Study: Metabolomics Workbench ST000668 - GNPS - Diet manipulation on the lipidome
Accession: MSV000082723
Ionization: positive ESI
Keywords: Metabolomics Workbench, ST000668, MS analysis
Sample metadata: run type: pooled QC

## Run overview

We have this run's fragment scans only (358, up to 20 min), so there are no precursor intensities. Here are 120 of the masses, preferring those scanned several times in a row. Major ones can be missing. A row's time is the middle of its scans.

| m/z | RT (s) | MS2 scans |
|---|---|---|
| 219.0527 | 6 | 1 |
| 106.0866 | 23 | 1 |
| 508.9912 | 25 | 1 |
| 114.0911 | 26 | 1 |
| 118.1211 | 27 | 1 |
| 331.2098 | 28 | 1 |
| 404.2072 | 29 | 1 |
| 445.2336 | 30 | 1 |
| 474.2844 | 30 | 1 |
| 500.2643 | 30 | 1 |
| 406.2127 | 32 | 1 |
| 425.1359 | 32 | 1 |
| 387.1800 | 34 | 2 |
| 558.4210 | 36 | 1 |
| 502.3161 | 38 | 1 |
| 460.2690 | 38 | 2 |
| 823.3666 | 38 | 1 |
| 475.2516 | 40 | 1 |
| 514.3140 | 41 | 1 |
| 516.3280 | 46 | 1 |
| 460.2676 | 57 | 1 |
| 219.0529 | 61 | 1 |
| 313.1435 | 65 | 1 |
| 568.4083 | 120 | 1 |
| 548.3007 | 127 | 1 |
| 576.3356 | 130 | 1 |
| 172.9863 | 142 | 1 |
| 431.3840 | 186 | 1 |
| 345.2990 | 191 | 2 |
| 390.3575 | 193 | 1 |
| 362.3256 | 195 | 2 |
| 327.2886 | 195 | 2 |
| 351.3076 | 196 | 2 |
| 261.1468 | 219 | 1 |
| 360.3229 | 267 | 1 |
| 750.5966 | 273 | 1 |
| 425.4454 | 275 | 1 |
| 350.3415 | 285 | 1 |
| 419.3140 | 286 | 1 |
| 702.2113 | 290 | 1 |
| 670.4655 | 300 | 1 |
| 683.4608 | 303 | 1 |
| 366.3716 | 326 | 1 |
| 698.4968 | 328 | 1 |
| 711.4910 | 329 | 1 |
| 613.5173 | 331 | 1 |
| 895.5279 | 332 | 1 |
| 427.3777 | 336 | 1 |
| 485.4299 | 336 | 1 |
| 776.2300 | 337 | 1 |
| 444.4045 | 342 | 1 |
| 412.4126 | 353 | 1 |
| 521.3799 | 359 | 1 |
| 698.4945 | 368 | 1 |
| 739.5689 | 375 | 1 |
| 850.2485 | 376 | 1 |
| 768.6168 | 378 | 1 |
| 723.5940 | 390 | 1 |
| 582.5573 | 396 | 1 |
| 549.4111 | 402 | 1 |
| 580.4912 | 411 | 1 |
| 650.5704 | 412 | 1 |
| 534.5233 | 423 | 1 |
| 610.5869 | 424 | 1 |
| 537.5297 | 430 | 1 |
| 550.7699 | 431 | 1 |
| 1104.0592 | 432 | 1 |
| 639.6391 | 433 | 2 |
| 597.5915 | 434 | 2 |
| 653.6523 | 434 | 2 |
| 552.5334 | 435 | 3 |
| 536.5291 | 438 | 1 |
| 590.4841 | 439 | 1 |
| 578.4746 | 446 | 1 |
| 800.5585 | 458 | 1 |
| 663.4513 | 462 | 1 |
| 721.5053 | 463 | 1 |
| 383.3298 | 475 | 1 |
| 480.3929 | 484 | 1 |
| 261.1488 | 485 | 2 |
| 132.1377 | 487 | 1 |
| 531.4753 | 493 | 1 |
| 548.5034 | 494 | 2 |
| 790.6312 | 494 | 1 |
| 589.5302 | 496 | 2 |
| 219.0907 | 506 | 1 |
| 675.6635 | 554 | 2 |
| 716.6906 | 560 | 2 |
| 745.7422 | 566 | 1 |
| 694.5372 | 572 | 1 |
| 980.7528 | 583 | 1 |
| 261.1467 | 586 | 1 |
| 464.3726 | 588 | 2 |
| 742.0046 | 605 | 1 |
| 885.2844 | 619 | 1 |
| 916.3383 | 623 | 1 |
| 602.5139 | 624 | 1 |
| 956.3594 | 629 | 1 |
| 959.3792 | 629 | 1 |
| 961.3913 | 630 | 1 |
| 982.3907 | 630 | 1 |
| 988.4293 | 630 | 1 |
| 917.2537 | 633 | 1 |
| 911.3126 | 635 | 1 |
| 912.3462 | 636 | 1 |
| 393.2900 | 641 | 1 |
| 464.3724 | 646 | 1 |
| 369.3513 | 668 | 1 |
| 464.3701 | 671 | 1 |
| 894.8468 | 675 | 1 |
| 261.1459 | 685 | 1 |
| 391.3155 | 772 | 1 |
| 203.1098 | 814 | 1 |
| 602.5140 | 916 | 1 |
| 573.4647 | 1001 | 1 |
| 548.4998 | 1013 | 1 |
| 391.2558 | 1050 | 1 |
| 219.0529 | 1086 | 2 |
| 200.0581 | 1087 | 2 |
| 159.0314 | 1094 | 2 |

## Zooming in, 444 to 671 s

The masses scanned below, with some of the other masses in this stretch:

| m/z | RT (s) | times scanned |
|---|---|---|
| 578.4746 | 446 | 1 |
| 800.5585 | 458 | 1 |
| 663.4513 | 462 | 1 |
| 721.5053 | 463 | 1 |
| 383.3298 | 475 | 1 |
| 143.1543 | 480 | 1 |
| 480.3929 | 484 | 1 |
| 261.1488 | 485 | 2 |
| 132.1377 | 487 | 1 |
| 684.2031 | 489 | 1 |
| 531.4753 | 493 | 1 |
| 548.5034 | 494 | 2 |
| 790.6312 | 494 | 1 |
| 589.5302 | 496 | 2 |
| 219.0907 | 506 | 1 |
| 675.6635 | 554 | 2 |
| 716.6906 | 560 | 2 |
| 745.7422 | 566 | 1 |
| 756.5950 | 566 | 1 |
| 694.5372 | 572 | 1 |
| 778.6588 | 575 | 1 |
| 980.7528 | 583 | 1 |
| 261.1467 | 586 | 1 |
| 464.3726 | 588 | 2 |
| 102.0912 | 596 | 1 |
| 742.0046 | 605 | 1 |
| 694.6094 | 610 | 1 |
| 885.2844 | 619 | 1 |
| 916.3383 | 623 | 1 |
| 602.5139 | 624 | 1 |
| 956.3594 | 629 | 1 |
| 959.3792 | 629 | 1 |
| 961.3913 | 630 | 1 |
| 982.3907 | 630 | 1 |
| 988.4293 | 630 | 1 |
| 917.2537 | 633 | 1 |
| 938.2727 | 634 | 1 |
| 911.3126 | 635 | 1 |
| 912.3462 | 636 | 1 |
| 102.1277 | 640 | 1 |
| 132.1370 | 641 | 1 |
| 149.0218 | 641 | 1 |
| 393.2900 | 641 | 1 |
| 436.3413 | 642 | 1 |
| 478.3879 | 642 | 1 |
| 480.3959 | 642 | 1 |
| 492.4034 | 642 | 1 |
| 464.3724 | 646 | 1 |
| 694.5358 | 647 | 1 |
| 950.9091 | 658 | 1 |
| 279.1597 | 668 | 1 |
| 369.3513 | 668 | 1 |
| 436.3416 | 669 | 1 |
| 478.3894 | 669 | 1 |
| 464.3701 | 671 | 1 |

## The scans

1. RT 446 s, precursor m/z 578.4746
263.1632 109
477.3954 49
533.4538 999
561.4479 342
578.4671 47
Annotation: C35H64NO5+; most likely C35H60O5 as [M+NH4]+. No structure assigned. Confidence 0.82.
Peaks: 263.1632 C16H23O3+ | 477.3954 C30H53O4+ loss of C5H11NO | 533.4538 C34H61O4+ loss of CH3NO | 561.4479 C35H61O5+ loss of NH3

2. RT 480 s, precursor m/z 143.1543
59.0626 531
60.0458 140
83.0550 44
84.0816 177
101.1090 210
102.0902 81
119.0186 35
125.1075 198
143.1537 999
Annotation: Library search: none. Formula: undetermined. Precursor loses C3H9N to 84.0816. Low-mass fragments fit 84.0816 C5H10N+.

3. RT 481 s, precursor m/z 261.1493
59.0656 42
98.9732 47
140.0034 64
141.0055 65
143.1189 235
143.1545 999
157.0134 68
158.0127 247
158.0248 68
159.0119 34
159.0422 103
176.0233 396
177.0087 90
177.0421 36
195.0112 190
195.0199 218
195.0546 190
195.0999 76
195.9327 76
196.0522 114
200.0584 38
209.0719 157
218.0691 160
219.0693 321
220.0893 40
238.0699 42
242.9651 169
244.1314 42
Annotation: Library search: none. Formula: undetermined. Low-mass fragments fit 143.1545 C8H19N2+, 143.1189 C7H15N2O+.

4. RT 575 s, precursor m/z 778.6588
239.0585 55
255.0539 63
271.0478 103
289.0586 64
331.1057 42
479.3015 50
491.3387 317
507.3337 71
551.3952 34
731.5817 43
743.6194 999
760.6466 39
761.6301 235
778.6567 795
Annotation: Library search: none. Formula: undetermined. Precursor loses NH3 to 761.6301, H2O + NH3 to 743.6194.

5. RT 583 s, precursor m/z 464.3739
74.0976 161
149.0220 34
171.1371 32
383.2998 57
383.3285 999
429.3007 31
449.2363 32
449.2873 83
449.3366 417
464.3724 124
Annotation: [M+NH4]+ of C28H46O4; a weak lead is Didecyl phthalate, CCCCCCCCCCOC(=O)c1ccccc1C(=O)OCCCCCCCCCC or something close to it. A better scan would help confirm this. Confidence 0.62.
Peaks: 383.3285 C27H43O+ | 464.3724 precursor

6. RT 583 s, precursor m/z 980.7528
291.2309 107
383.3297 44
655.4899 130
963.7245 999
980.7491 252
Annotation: Tentative composition C58H103NNaO9+. Another ion of the same compound would help confirm this. Confidence 0.59.
Peaks: 963.7245 C58H100NaO9+ loss of NH3 | 980.7491 precursor

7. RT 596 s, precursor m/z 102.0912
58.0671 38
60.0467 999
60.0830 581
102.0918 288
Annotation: Tentative composition C5H12NO+. Some main peaks are unassigned, so the spectrum may be mixed.

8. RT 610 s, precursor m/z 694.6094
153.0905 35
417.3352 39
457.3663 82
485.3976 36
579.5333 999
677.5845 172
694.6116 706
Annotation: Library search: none. Candidate ion formulas, none certain: C46H80NO3+ 0.85. The first would be C46H76O3 as [M+NH4]+. Under C46H80NO3+: peaks explained: 677.5845 C46H77O3+, 457.3663 C30H49O3+. Precursor loses NH3 to 677.5845.

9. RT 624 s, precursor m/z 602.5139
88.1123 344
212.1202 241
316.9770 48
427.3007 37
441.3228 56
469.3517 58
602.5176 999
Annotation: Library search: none. Candidate ion formulas, none certain: C38H68NO4+ 0.27. Low-mass fragments fit 88.1123 C5H14N+.

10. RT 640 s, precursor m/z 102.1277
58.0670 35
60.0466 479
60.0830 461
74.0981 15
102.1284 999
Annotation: Tentative composition C6H16N+.

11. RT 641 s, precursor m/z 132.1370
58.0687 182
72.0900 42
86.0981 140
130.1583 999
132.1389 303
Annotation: Tentative composition C7H18NO+. A better scan would help confirm this. Some main peaks are unassigned, so the spectrum may be mixed.

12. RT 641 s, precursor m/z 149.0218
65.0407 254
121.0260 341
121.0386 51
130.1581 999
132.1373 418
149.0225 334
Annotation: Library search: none. Formula: undetermined. Precursor loses CO to 121.0260.

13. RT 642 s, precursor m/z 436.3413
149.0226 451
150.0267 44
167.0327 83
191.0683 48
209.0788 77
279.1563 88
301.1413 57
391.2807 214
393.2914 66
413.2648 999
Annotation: Tentative composition C26H46NO4+. Another ion of the same compound would help confirm this. Some main peaks are unassigned, so the spectrum may be mixed.

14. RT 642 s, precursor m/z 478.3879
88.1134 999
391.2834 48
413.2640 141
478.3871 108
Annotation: Tentative composition C29H52NO4+. A better scan would help confirm this.

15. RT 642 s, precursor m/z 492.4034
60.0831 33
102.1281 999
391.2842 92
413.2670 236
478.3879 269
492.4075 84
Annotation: Tentative composition C30H54NO4+. Confidence 0.50.
Peaks: 102.1281 C6H16N+ | 391.2842 C24H39O4+ loss of C6H15N | 478.3879 C29H52NO4+ loss of CH2 | 492.4075 precursor

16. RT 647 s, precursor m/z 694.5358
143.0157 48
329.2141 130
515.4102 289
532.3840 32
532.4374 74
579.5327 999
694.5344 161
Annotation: The ion is C37H77NO8P+.

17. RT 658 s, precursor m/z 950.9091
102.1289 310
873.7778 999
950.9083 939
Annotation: Tentative composition C60H120NO6+.

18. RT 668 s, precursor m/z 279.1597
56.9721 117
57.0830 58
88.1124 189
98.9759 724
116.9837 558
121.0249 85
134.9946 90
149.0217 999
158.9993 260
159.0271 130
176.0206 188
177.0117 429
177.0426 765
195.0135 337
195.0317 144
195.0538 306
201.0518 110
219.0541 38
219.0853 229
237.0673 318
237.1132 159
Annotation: C16H23O4+; most likely C16H22O4 as [M+H]+. No structure assigned. Some main peaks are unassigned, so the spectrum may be mixed.

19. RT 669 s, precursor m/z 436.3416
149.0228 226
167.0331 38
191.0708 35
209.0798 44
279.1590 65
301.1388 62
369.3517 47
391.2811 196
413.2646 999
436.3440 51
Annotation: Tentative composition C26H46NO4+. A better scan would help confirm this. Some main peaks are unassigned, so the spectrum may be mixed.

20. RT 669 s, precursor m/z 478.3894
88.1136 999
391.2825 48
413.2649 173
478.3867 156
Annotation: Tentative composition C29H52NO4+. A better scan would help confirm this. Some main peaks are unassigned, so the spectrum may be mixed.

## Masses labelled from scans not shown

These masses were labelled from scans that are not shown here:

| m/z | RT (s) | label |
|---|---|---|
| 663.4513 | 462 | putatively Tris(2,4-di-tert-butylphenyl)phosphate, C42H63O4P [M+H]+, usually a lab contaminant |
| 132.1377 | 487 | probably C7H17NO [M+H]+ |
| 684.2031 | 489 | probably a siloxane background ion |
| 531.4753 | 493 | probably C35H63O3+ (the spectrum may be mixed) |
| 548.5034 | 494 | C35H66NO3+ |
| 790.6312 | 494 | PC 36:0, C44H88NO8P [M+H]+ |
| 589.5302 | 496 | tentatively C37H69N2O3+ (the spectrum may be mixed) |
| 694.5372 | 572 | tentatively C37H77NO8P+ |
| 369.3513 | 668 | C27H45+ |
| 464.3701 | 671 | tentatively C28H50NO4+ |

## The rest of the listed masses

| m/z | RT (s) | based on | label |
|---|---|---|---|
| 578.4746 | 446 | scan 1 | probably C35H60O5 [M+NH4]+ |
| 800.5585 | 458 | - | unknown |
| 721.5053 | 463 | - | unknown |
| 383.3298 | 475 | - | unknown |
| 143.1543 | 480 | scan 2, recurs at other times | unknown (perhaps background, or a peak's tail) |
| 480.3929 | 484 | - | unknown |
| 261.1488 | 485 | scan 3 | unknown |
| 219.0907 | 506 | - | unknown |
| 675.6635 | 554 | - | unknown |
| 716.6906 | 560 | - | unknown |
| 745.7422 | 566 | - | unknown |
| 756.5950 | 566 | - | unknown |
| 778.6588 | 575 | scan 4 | unknown |
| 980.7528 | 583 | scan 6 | tentatively C58H103NNaO9+ |
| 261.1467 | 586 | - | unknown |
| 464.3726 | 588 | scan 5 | tentatively Didecyl phthalate or an isomer, C28H46O4 [M+NH4]+, usually a lab contaminant |
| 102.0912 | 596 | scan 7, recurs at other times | tentatively C5H12NO+ (the spectrum may be mixed) (perhaps background, or a peak's tail) |
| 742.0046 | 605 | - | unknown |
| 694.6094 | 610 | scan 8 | unknown |
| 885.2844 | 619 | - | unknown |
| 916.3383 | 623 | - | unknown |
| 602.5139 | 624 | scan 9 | unknown |
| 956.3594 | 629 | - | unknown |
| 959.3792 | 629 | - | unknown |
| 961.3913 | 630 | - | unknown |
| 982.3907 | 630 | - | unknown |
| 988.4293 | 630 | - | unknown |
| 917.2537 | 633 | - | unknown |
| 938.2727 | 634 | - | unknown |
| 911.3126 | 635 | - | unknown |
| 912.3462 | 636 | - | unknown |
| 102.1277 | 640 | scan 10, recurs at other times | tentatively C6H16N+ (perhaps background, or a peak's tail) |
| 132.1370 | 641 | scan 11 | tentatively C7H18NO+ (the spectrum may be mixed) |
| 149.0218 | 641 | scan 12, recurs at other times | unknown (perhaps background, or a peak's tail) |
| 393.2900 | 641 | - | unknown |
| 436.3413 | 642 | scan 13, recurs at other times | tentatively C26H46NO4+ (the spectrum may be mixed) (perhaps background, or a peak's tail) |
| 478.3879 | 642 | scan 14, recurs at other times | tentatively C29H52NO4+ (perhaps background, or a peak's tail) |
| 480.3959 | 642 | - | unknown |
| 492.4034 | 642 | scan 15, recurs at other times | tentatively C30H54NO4+ (perhaps background, or a peak's tail) |
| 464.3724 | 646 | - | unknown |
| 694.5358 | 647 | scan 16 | probably C37H77NO8P+ |
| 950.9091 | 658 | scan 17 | tentatively C60H120NO6+ |
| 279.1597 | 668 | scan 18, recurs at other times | probably C16H22O4 [M+H]+ (the spectrum may be mixed) (perhaps background, or a peak's tail) |
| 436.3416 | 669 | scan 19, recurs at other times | tentatively C26H46NO4+ (the spectrum may be mixed) (perhaps background, or a peak's tail) |
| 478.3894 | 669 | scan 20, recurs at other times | tentatively C29H52NO4+ (the spectrum may be mixed) (perhaps background, or a peak's tail) |